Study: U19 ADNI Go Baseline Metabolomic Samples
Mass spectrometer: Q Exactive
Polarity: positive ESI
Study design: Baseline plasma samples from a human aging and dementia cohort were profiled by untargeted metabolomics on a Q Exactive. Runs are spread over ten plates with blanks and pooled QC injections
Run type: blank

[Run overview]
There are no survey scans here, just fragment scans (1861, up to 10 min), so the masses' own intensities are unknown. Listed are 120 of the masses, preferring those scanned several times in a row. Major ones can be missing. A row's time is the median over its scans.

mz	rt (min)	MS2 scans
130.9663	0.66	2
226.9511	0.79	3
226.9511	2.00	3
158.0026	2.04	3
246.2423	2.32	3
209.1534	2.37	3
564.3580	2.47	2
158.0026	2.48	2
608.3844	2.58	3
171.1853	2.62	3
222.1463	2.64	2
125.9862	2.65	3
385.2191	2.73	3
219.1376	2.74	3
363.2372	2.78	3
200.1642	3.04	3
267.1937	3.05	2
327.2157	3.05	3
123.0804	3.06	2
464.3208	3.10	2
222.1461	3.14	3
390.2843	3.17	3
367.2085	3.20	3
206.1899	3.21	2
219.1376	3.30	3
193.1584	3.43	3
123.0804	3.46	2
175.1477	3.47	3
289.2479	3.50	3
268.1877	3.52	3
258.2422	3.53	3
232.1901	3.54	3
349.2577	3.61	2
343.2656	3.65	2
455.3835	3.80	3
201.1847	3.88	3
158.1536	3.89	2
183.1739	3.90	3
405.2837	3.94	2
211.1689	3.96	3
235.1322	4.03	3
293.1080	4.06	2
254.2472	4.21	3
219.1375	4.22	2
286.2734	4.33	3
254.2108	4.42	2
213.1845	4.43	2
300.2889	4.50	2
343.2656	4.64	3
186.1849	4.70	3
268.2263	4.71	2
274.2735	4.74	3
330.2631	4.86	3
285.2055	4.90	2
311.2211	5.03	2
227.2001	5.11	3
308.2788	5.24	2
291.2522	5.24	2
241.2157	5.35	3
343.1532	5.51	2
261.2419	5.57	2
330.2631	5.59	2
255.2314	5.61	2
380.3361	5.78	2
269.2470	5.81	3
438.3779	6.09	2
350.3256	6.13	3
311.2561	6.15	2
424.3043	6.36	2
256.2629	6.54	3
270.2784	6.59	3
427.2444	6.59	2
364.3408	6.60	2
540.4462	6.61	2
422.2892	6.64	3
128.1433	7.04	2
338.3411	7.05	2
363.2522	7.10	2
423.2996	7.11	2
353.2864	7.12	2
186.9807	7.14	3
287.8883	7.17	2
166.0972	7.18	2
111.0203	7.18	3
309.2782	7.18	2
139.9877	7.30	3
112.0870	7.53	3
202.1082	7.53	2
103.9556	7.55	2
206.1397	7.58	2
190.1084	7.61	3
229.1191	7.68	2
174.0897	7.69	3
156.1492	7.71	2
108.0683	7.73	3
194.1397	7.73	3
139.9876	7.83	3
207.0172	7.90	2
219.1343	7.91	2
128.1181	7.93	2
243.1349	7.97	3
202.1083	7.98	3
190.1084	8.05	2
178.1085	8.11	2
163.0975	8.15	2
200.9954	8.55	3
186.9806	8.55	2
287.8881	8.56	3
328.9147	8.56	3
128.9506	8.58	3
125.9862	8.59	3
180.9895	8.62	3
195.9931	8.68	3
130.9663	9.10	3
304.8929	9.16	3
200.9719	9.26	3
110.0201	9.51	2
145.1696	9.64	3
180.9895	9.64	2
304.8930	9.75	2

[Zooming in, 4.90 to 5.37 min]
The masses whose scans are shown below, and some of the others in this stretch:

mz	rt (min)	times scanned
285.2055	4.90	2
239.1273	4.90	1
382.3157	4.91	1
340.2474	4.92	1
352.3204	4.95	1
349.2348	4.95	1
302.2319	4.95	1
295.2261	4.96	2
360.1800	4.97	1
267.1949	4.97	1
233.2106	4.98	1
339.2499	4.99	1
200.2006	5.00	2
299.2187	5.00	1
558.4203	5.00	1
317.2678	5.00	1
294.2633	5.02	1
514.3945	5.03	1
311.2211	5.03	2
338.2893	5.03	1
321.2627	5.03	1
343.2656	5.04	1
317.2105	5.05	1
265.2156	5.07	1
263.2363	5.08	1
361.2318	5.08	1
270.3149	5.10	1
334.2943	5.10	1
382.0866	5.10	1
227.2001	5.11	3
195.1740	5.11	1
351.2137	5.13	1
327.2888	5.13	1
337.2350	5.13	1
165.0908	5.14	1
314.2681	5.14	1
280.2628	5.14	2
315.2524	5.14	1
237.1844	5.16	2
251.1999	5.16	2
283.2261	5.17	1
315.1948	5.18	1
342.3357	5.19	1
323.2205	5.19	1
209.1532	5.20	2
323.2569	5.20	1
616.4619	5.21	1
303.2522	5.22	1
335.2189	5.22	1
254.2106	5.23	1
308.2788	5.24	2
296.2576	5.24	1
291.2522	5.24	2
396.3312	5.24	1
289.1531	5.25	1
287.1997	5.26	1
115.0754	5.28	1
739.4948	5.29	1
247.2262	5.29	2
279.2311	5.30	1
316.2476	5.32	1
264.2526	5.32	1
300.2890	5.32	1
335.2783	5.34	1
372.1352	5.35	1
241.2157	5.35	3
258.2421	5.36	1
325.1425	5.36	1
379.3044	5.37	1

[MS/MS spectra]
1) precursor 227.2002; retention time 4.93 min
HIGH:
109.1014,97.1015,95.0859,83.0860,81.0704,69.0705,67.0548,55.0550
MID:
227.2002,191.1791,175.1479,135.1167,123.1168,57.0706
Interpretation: C14H27O2+; most likely C14H26O2 as [M+H]+. No structure assigned.
Assigned peaks:
  m/z 55.0550 C4H7+
  m/z 57.0706 C4H9+
  m/z 67.0548 C5H7+
  m/z 69.0705 C5H9+
  m/z 81.0704 C6H9+
  m/z 83.0860 C6H11+
  m/z 95.0859 C7H11+
  m/z 97.1015 C7H13+
  m/z 109.1014 C8H13+
  m/z 175.1479 C13H19+
  m/z 191.1791 C14H23+ (loss of 2 H2O)
  m/z 227.2002 C14H27O2+ (precursor)

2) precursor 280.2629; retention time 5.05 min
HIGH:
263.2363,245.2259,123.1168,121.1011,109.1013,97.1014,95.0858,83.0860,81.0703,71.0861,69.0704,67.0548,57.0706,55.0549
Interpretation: Composition C18H34NO+; not identified further. Class: Fatty Acyls.
Assigned peaks:
  m/z 55.0549 C4H7+
  m/z 57.0706 C4H9+
  m/z 67.0548 C5H7+
  m/z 69.0704 C5H9+
  m/z 71.0861 C5H11+
  m/z 81.0703 C6H9+
  m/z 83.0860 C6H11+
  m/z 95.0858 C7H11+
  m/z 97.1014 C7H13+
  m/z 109.1013 C8H13+
  m/z 245.2259 C18H29+ (loss of H2O + NH3)
  m/z 263.2363 C18H31O+ (loss of NH3)

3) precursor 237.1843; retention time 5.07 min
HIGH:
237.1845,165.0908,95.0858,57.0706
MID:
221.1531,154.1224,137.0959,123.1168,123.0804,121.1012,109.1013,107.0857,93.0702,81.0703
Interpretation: Composition C15H25O2+; not identified further.
Assigned peaks:
  m/z 57.0706 C4H9+
  m/z 81.0703 C6H9+
  m/z 93.0702 C7H9+
  m/z 95.0858 C7H11+
  m/z 107.0857 C8H11+
  m/z 109.1013 C8H13+
  m/z 123.0804 C8H11O+
  m/z 137.0959 C9H13O+
  m/z 165.0908 C10H13O2+ (loss of C5H12)
  m/z 221.1531 C14H21O2+ (loss of CH4)
  m/z 237.1845 C15H25O2+ (precursor)

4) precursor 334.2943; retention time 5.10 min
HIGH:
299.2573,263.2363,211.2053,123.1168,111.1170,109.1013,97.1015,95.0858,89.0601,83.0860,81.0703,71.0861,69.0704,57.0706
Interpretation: Tentative: 9,10-Dihydroxystearic acid (C18H36O4, [M+NH4]+), CCCCCCCCC(O)C(O)CCCCCCCC(=O)O, or a close isomer. The spectrum does not place double bonds or branches.
Assigned peaks:
  m/z 57.0706 C4H9+
  m/z 69.0704 C5H9+
  m/z 71.0861 C5H11+
  m/z 81.0703 C6H9+
  m/z 83.0860 C6H11+
  m/z 95.0858 C7H11+
  m/z 97.1015 C7H13+
  m/z 109.1013 C8H13+
  m/z 263.2363 C18H31O+

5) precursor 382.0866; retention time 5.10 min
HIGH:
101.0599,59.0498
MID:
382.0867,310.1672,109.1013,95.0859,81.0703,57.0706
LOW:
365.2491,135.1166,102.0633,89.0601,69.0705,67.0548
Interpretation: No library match. Tentative formulas, best first: C11H22NNaO10P+, score 0.10. Fragments with one fitting formula: 109.1013 C8H13+, 101.0599 C5H9O2+, 95.0859 C7H11+, 81.0703 C6H9+.

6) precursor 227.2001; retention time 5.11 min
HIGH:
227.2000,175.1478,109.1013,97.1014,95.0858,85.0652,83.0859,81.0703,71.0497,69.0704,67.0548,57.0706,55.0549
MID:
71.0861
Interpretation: C14H27O2+; most likely C14H26O2 as [M+H]+. No structure assigned.
Assigned peaks:
  m/z 55.0549 C4H7+
  m/z 57.0706 C4H9+
  m/z 67.0548 C5H7+
  m/z 69.0704 C5H9+
  m/z 71.0497 C4H7O+
  m/z 71.0861 C5H11+
  m/z 81.0703 C6H9+
  m/z 83.0859 C6H11+
  m/z 85.0652 C5H9O+
  m/z 95.0858 C7H11+
  m/z 97.1014 C7H13+
  m/z 109.1013 C8H13+
  m/z 175.1478 C13H19+
  m/z 227.2000 C14H27O2+ (precursor)

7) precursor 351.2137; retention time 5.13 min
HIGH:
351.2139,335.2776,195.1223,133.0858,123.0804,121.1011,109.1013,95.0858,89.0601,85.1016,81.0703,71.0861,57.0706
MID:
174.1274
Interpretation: C18H32NaO5+; most likely C18H32O5 as [M+Na]+. No structure assigned. Another ion of the same compound would help confirm this.
Assigned peaks:
  m/z 57.0706 C4H9+
  m/z 71.0861 C5H11+
  m/z 81.0703 C6H9+
  m/z 85.1016 C6H13+
  m/z 95.0858 C7H11+
  m/z 109.1013 C8H13+
  m/z 123.0804 C8H11O+
  m/z 195.1223 C8H19O5+
  m/z 351.2139 C18H32NaO5+ (precursor)

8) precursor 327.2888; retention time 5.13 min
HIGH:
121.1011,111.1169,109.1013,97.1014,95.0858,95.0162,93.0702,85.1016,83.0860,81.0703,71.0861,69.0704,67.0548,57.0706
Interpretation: Level 3: related to FA 18:1, with +C2H4O (+44.0262 Da). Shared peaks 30, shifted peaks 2. That gives C20H38O3 ([M+H]+). The link is tentative.
Assigned peaks:
  m/z 57.0706 C4H9+
  m/z 67.0548 C5H7+
  m/z 69.0704 C5H9+
  m/z 71.0861 C5H11+
  m/z 81.0703 C6H9+
  m/z 83.0860 C6H11+
  m/z 85.1016 C6H13+
  m/z 93.0702 C7H9+
  m/z 95.0858 C7H11+
  m/z 97.1014 C7H13+
  m/z 109.1013 C8H13+
  m/z 111.1169 C8H15+

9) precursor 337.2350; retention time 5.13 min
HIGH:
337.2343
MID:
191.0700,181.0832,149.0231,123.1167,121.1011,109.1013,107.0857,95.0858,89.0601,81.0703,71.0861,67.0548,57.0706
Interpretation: Tentative composition C18H34NaO4+. Another ion of the same compound would help confirm this.
Assigned peaks:
  m/z 57.0706 C4H9+
  m/z 67.0548 C5H7+
  m/z 71.0861 C5H11+
  m/z 81.0703 C6H9+
  m/z 95.0858 C7H11+
  m/z 107.0857 C8H11+
  m/z 109.1013 C8H13+
  m/z 181.0832 C8H14NaO3+
  m/z 337.2343 C18H34NaO4+ (precursor)

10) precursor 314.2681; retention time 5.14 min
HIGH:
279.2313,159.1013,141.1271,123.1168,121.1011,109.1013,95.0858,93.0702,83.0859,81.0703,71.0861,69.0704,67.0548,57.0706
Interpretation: Composition C18H36NO3+; not identified further.
Assigned peaks:
  m/z 57.0706 C4H9+
  m/z 67.0548 C5H7+
  m/z 69.0704 C5H9+
  m/z 71.0861 C5H11+
  m/z 81.0703 C6H9+
  m/z 83.0859 C6H11+
  m/z 93.0702 C7H9+
  m/z 95.0858 C7H11+
  m/z 109.1013 C8H13+
  m/z 141.1271 C9H17O+
  m/z 159.1013 C8H15O3+
  m/z 279.2313 C18H31O2+ (loss of H2O + NH3)

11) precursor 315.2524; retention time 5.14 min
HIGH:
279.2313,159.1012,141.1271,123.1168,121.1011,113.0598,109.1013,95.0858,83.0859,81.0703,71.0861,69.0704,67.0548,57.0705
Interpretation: C18H35O4+; most likely C18H34O4 as [M+H]+. No structure assigned.
Assigned peaks:
  m/z 57.0705 C4H9+
  m/z 67.0548 C5H7+
  m/z 69.0704 C5H9+
  m/z 71.0861 C5H11+
  m/z 81.0703 C6H9+
  m/z 83.0859 C6H11+
  m/z 95.0858 C7H11+
  m/z 109.1013 C8H13+
  m/z 113.0598 C6H9O2+
  m/z 141.1271 C9H17O+
  m/z 159.1012 C8H15O3+
  m/z 279.2313 C18H31O2+ (loss of 2 H2O)

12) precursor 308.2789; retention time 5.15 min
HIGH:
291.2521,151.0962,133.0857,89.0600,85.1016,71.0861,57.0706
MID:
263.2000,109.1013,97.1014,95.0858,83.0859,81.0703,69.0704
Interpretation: Tentatively 2-[2-(2-decoxyethoxy)ethoxy]ethanol, CCCCCCCCCCOCCOCCOCCO or a related isomer (C16H34O4, [M+NH4]+). Class: Organooxygen compounds.
Possible structures for C16H34O4 [M+NH4]+ (probability):
  2-[2-(2-decoxyethoxy)ethoxy]ethanol, CCCCCCCCCCOCCOCCOCCO (38%)
  2-[2-[2-(7-methylnonoxy)ethoxy]ethoxy]ethanol, CCC(C)CCCCCCOCCOCCOCCO (4%)
  2-[2-[2-(8-methylnonoxy)ethoxy]ethoxy]ethanol, CC(C)CCCCCCCOCCOCCOCCO (4%)
  2-[2-[2-(3-methylnonoxy)ethoxy]ethoxy]ethanol, CCCCCCC(C)CCOCCOCCOCCO (3%)
  none of these (51%)
Assigned peaks:
  m/z 57.0706 C4H9+
  m/z 69.0704 C5H9+
  m/z 71.0861 C5H11+
  m/z 81.0703 C6H9+
  m/z 83.0859 C6H11+
  m/z 85.1016 C6H13+
  m/z 95.0858 C7H11+
  m/z 97.1014 C7H13+
  m/z 109.1013 C8H13+
  m/z 151.0962 C6H15O4+

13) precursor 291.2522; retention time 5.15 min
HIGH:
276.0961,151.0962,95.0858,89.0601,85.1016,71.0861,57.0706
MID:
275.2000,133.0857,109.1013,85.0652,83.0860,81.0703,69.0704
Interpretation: Elutes with scan 12, and together they fit one molecule, C16H34O4, as [M+NH4]+ there and [M+H]+ here. Tentatively 2-[2-(2-decoxyethoxy)ethoxy]ethanol, CCCCCCCCCCOCCOCCOCCO or a related isomer (C16H34O4, [M+H]+). Class: Organooxygen compounds.
Possible structures for C16H34O4 [M+H]+ (probability):
  2-[2-(2-decoxyethoxy)ethoxy]ethanol, CCCCCCCCCCOCCOCCOCCO (43%)
  none of these (57%)
Assigned peaks:
  m/z 57.0706 C4H9+
  m/z 69.0704 C5H9+
  m/z 71.0861 C5H11+
  m/z 81.0703 C6H9+
  m/z 83.0860 C6H11+
  m/z 85.0652 C5H9O+
  m/z 85.1016 C6H13+
  m/z 95.0858 C7H11+
  m/z 109.1013 C8H13+
  m/z 151.0962 C6H15O4+

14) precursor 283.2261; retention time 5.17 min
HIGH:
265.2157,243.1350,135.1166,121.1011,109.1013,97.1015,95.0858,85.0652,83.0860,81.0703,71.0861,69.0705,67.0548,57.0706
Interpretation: Composition C17H31O3+; not identified further.
Assigned peaks:
  m/z 57.0706 C4H9+
  m/z 67.0548 C5H7+
  m/z 69.0705 C5H9+
  m/z 71.0861 C5H11+
  m/z 81.0703 C6H9+
  m/z 83.0860 C6H11+
  m/z 85.0652 C5H9O+
  m/z 95.0858 C7H11+
  m/z 97.1015 C7H13+
  m/z 109.1013 C8H13+
  m/z 265.2157 C17H29O2+ (loss of H2O)

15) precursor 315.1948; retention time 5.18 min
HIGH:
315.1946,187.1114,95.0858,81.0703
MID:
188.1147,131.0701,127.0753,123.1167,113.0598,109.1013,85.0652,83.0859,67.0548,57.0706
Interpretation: Composition C20H27O3+; not identified further. Class: Prenol lipids.
Assigned peaks:
  m/z 57.0706 C4H9+
  m/z 67.0548 C5H7+
  m/z 81.0703 C6H9+
  m/z 83.0859 C6H11+
  m/z 85.0652 C5H9O+
  m/z 95.0858 C7H11+
  m/z 109.1013 C8H13+
  m/z 113.0598 C6H9O2+
  m/z 127.0753 C7H11O2+
  m/z 131.0701 C6H11O3+
  m/z 187.1114 C13H15O+
  m/z 315.1946 C20H27O3+ (precursor)

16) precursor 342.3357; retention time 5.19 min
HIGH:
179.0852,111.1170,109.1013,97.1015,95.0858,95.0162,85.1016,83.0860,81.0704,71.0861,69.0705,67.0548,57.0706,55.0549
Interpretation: C21H44NO2+; most likely C21H40O2 as [M+NH4]+. No structure assigned.
Assigned peaks:
  m/z 55.0549 C4H7+
  m/z 57.0706 C4H9+
  m/z 67.0548 C5H7+
  m/z 69.0705 C5H9+
  m/z 71.0861 C5H11+
  m/z 81.0704 C6H9+
  m/z 83.0860 C6H11+
  m/z 85.1016 C6H13+
  m/z 95.0858 C7H11+
  m/z 97.1015 C7H13+
  m/z 109.1013 C8H13+
  m/z 111.1170 C8H15+

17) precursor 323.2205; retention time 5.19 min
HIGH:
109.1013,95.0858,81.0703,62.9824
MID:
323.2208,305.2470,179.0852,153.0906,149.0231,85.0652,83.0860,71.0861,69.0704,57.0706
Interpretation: Tentative composition C19H31O4+.
Assigned peaks:
  m/z 57.0706 C4H9+
  m/z 69.0704 C5H9+
  m/z 71.0861 C5H11+
  m/z 81.0703 C6H9+
  m/z 83.0860 C6H11+
  m/z 85.0652 C5H9O+
  m/z 95.0858 C7H11+
  m/z 109.1013 C8H13+
  m/z 149.0231 C8H5O3+
  m/z 153.0906 C9H13O2+
  m/z 323.2208 C19H31O4+ (precursor)

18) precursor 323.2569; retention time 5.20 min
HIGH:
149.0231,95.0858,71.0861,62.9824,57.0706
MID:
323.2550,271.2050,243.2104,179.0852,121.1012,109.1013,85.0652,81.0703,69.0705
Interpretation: C20H35O3+; most likely C20H34O3 as [M+H]+. No structure assigned.
Assigned peaks:
  m/z 57.0706 C4H9+
  m/z 69.0705 C5H9+
  m/z 71.0861 C5H11+
  m/z 81.0703 C6H9+
  m/z 85.0652 C5H9O+
  m/z 95.0858 C7H11+
  m/z 109.1013 C8H13+
  m/z 243.2104 C18H27+
  m/z 271.2050 C19H27O+
  m/z 323.2550 C20H35O3+ (precursor)

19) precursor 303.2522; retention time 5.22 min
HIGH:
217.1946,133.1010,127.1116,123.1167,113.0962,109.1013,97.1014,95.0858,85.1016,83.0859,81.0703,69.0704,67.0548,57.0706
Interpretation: C17H35O4+; most likely C17H34O4 as [M+H]+. No structure assigned.
Assigned peaks:
  m/z 57.0706 C4H9+
  m/z 67.0548 C5H7+
  m/z 69.0704 C5H9+
  m/z 81.0703 C6H9+
  m/z 83.0859 C6H11+
  m/z 85.1016 C6H13+
  m/z 95.0858 C7H11+
  m/z 97.1014 C7H13+
  m/z 109.1013 C8H13+
  m/z 113.0962 C7H13O+
  m/z 127.1116 C8H15O+
  m/z 133.1010 C10H13+
  m/z 217.1946 C16H25+

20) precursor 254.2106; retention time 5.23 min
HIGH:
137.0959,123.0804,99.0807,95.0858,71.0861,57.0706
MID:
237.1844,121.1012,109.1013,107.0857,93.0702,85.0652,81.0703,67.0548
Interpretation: C15H28NO2+; most likely C15H24O2 as [M+NH4]+. No structure assigned.
Assigned peaks:
  m/z 57.0706 C4H9+
  m/z 67.0548 C5H7+
  m/z 71.0861 C5H11+
  m/z 81.0703 C6H9+
  m/z 85.0652 C5H9O+
  m/z 93.0702 C7H9+
  m/z 95.0858 C7H11+
  m/z 99.0807 C6H11O+
  m/z 107.0857 C8H11+
  m/z 109.1013 C8H13+
  m/z 123.0804 C8H11O+
  m/z 137.0959 C9H13O+
  m/z 237.1844 C15H25O2+ (loss of NH3)

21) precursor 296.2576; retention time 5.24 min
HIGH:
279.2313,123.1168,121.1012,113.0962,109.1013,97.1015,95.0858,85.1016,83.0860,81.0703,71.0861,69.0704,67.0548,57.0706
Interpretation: Composition C18H34NO2+; not identified further.
Assigned peaks:
  m/z 57.0706 C4H9+
  m/z 67.0548 C5H7+
  m/z 69.0704 C5H9+
  m/z 71.0861 C5H11+
  m/z 81.0703 C6H9+
  m/z 83.0860 C6H11+
  m/z 85.1016 C6H13+
  m/z 95.0858 C7H11+
  m/z 97.1015 C7H13+
  m/z 109.1013 C8H13+
  m/z 113.0962 C7H13O+
  m/z 279.2313 C18H31O2+ (loss of NH3)

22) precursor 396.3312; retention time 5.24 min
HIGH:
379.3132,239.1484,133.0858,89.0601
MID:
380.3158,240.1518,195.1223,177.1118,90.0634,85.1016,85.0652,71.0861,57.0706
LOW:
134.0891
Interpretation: C20H46NO6+; most likely C20H42O6 as [M+NH4]+. No structure assigned.
Possible structures for C20H42O6 [M+NH4]+ (probability):
  2-[2-[2-[2-(2-decoxyethoxy)ethoxy]ethoxy]ethoxy]ethanol, CCCCCCCCCCOCCOCCOCCOCCOCCO (52%)
  CCCCC(C)CCCCOCCOCCOCCOCCOCCO (6%)
  CCCCCCC(C)CCOCCOCCOCCOCCOCCO (5%)
  CC(C)CCCCCCCOCCOCCOCCOCCOCCO (4%)
  CCCCCC(C)CCCOCCOCCOCCOCCOCCO (4%)
  none of these (29%)
Assigned peaks:
  m/z 57.0706 C4H9+
  m/z 71.0861 C5H11+
  m/z 85.0652 C5H9O+
  m/z 85.1016 C6H13+
  m/z 89.0601 C4H9O2+
  m/z 133.0858 C6H13O3+
  m/z 177.1118 C8H17O4+
  m/z 195.1223 C8H19O5+
  m/z 239.1484 C10H23O6+

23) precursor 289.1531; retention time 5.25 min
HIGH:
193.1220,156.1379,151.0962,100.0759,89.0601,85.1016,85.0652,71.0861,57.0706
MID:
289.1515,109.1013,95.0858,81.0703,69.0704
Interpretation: [M+Na]+ of C12H27O4P; best candidate, uncertain: Tributyl phosphate, CCCCOP(=O)(OCCCC)OCCCC. Class: Organic phosphoric acids and derivatives. Another ion of the same compound would help confirm this.
Assigned peaks:
  m/z 57.0706 C4H9+
  m/z 69.0704 C5H9+
  m/z 71.0861 C5H11+
  m/z 81.0703 C6H9+
  m/z 85.0652 C5H9O+
  m/z 85.1016 C6H13+
  m/z 95.0858 C7H11+
  m/z 109.1013 C8H13+
  m/z 289.1515 C12H27NaO4P+ (precursor)

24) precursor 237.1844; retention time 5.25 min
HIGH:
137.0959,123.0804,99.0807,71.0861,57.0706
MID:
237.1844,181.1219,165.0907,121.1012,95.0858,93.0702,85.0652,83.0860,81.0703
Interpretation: Composition C15H25O2+; not identified further.
Assigned peaks:
  m/z 57.0706 C4H9+
  m/z 71.0861 C5H11+
  m/z 81.0703 C6H9+
  m/z 83.0860 C6H11+
  m/z 85.0652 C5H9O+
  m/z 93.0702 C7H9+
  m/z 95.0858 C7H11+
  m/z 99.0807 C6H11O+
  m/z 123.0804 C8H11O+
  m/z 137.0959 C9H13O+
  m/z 165.0907 C10H13O2+ (loss of C5H12)
  m/z 181.1219 C11H17O2+ (loss of C4H8)
  m/z 237.1844 C15H25O2+ (precursor)

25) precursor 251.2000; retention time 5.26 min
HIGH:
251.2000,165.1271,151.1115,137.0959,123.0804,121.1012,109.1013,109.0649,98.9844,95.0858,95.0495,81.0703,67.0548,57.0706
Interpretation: Composition C16H27O2+; not identified further.
Assigned peaks:
  m/z 57.0706 C4H9+
  m/z 67.0548 C5H7+
  m/z 81.0703 C6H9+
  m/z 95.0495 C6H7O+
  m/z 95.0858 C7H11+
  m/z 109.0649 C7H9O+
  m/z 109.1013 C8H13+
  m/z 123.0804 C8H11O+
  m/z 137.0959 C9H13O+
  m/z 151.1115 C10H15O+
  m/z 165.1271 C11H17O+ (loss of C5H10O)
  m/z 251.2000 C16H27O2+ (precursor)

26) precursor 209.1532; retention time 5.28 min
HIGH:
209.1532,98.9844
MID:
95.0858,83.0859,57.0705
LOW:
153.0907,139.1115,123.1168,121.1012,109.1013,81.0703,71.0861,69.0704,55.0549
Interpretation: Tentative composition C13H21O2+. Much of the strong signal is not assigned to this ion.

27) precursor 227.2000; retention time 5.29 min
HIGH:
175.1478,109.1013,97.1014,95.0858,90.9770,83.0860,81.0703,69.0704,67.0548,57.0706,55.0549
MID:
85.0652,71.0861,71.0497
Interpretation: C14H27O2+; most likely C14H26O2 as [M+H]+. No structure assigned.
Assigned peaks:
  m/z 55.0549 C4H7+
  m/z 57.0706 C4H9+
  m/z 67.0548 C5H7+
  m/z 69.0704 C5H9+
  m/z 71.0497 C4H7O+
  m/z 71.0861 C5H11+
  m/z 81.0703 C6H9+
  m/z 83.0860 C6H11+
  m/z 85.0652 C5H9O+
  m/z 95.0858 C7H11+
  m/z 97.1014 C7H13+
  m/z 109.1013 C8H13+
  m/z 175.1478 C13H19+

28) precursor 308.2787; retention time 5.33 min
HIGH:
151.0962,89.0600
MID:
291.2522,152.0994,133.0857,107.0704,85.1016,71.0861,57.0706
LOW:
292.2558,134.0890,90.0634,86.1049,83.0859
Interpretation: C16H38NO4+; most likely C16H34O4 as [M+NH4]+. No structure assigned. Class: Organooxygen compounds.
Possible structures for C16H34O4 [M+NH4]+ (probability):
  2-[2-(2-decoxyethoxy)ethoxy]ethanol, CCCCCCCCCCOCCOCCOCCO (49%)
  2-[2-[2-(8-methylnonoxy)ethoxy]ethoxy]ethanol, CC(C)CCCCCCCOCCOCCOCCO (14%)
  2-[2-[2-(3-methylnonoxy)ethoxy]ethoxy]ethanol, CCCCCCC(C)CCOCCOCCOCCO (6%)
  2-[2-[2-(7-methylnonoxy)ethoxy]ethoxy]ethanol, CCC(C)CCCCCCOCCOCCOCCO (4%)
  none of these (27%)
Assigned peaks:
  m/z 57.0706 C4H9+
  m/z 71.0861 C5H11+
  m/z 85.1016 C6H13+
  m/z 107.0704 C4H11O3+
  m/z 151.0962 C6H15O4+

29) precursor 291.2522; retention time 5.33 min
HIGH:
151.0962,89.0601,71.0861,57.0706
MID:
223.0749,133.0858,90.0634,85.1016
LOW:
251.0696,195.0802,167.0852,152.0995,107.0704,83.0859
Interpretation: Elutes with scan 12, and together they fit one molecule, C16H34O4, as [M+NH4]+ there and [M+H]+ here. Tentatively 2-[2-(2-decoxyethoxy)ethoxy]ethanol, CCCCCCCCCCOCCOCCOCCO or a related isomer (C16H34O4, [M+H]+). Class: Organooxygen compounds.
Assigned peaks:
  m/z 57.0706 C4H9+
  m/z 71.0861 C5H11+
  m/z 85.1016 C6H13+
  m/z 107.0704 C4H11O3+
  m/z 151.0962 C6H15O4+

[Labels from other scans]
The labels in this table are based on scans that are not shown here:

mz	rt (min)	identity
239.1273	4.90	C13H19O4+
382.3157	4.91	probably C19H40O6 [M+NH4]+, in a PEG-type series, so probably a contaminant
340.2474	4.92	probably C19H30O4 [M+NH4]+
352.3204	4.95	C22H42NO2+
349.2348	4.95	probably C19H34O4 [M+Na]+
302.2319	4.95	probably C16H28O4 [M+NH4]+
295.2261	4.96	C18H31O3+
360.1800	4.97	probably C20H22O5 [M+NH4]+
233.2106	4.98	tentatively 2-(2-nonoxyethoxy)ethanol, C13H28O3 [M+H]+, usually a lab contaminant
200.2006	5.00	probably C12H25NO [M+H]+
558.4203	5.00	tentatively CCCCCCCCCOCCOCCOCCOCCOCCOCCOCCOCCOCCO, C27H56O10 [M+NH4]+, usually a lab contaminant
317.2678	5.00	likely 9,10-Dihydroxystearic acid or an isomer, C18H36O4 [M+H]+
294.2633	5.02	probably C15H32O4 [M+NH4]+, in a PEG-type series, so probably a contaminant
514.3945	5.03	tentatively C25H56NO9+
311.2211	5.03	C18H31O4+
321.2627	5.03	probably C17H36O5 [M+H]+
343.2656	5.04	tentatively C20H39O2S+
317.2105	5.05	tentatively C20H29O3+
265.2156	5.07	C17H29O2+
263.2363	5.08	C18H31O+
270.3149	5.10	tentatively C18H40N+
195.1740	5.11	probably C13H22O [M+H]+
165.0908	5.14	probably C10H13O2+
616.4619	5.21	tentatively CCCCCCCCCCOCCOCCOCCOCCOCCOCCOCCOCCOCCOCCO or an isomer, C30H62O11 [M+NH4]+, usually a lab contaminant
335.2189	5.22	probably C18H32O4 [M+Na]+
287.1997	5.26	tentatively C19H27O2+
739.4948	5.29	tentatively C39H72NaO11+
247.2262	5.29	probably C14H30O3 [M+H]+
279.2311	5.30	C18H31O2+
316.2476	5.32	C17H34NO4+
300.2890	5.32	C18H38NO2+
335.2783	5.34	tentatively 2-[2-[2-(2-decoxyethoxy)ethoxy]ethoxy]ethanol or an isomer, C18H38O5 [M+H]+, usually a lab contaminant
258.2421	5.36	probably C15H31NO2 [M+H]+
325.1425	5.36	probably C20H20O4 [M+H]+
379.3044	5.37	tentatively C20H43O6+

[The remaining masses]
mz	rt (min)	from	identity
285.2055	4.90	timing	probably [M+H]+ of the molecule that gives 302.2319 (C16H28O4)
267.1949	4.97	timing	probably [M+H-H2O]+ of the molecule that gives 302.2319 (C16H28O4)
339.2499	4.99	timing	probably [M+Na]+ of the molecule that gives 317.2678 (likely 9,10-Dihydroxystearic acid or an isomer)
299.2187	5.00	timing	probably [M+Na]+ of the molecule that gives 294.2633 (C15H32O4), in a PEG-type series, so probably a contaminant
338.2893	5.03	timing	probably [M+NH4]+ of the molecule that gives 321.2627 (C17H36O5)
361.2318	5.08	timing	probably [M+2Na-H]+ of the molecule that gives 317.2678 (likely 9,10-Dihydroxystearic acid or an isomer)
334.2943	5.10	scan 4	tentatively 9,10-Dihydroxystearic acid or an isomer, C18H36O4 [M+NH4]+
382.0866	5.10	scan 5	not assigned
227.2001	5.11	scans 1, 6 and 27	probably C14H26O2 [M+H]+
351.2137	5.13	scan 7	probably C18H32O5 [M+Na]+
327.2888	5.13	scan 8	probably C20H38O3 [M+H]+
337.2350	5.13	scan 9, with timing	probably [M+Na]+ of the molecule that gives 315.2524 (C18H34O4)
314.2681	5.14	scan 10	C18H36NO3+
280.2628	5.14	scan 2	C18H34NO+
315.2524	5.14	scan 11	probably C18H34O4 [M+H]+
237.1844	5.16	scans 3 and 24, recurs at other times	C15H25O2+ (perhaps background, or a peak's tail)
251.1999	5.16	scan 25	C16H27O2+
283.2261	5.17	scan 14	C17H31O3+
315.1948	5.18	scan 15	C20H27O3+
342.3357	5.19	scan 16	probably C21H40O2 [M+NH4]+
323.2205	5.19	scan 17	tentatively C19H31O4+
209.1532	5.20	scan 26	tentatively C13H21O2+ (the spectrum may be mixed)
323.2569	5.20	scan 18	probably C20H34O3 [M+H]+
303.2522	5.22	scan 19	probably C17H34O4 [M+H]+
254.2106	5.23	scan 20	probably C15H24O2 [M+NH4]+
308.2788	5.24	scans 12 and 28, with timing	probably [M+NH4]+ of the molecule that gives 291.2522 (tentatively 2-[2-(2-decoxyethoxy)ethoxy]ethanol or an isomer), usually a lab contaminant
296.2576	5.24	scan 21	C18H34NO2+
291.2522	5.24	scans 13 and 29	tentatively 2-[2-(2-decoxyethoxy)ethoxy]ethanol or an isomer, C16H34O4 [M+H]+, usually a lab contaminant
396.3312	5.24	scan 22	probably C20H42O6 [M+NH4]+, in a PEG-type series, so probably a contaminant
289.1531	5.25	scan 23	tentatively Tributyl phosphate, C12H27O4P [M+Na]+, usually a lab contaminant
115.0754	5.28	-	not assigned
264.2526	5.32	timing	probably [M+NH4]+ of the molecule that gives 247.2262 (C14H30O3)
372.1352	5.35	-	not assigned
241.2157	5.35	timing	probably [M+H-NH3]+ of the molecule that gives 258.2421 (C15H31NO2)

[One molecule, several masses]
- At 4.95 min, 3 masses probably come from one molecule, C16H28O4: 302.2319 [M+NH4]+, 285.2055 [M+H]+ and 267.1949 [M+H-H2O]+.
- At 5.00 min, 3 masses probably come from one molecule, likely 9,10-Dihydroxystearic acid or an isomer (C18H36O4): 317.2678 [M+H]+, 339.2499 [M+Na]+ and 361.2318 [M+2Na-H]+.
- At 5.02 min, 2 masses probably come from one molecule, C15H32O4, in a PEG-type series, so probably a contaminant: 294.2633 [M+NH4]+ and 299.2187 [M+Na]+.
- At 5.03 min, 2 masses probably come from one molecule, C17H36O5: 321.2627 [M+H]+ and 338.2893 [M+NH4]+.
- At 5.14 min, 2 masses probably come from one molecule, C18H34O4: 315.2524 [M+H]+ and 337.2350 [M+Na]+.
- At 5.24 min, 2 masses probably come from one molecule, tentatively 2-[2-(2-decoxyethoxy)ethoxy]ethanol or an isomer (C16H34O4), usually a lab contaminant: 291.2522 [M+H]+ and 308.2788 [M+NH4]+.
- At 5.29 min, 2 masses probably come from one molecule, C14H30O3: 247.2262 [M+H]+ and 264.2526 [M+NH4]+.
- At 5.36 min, 2 masses probably come from one molecule, C15H31NO2: 258.2421 [M+H]+ and 241.2157 [M+H-NH3]+.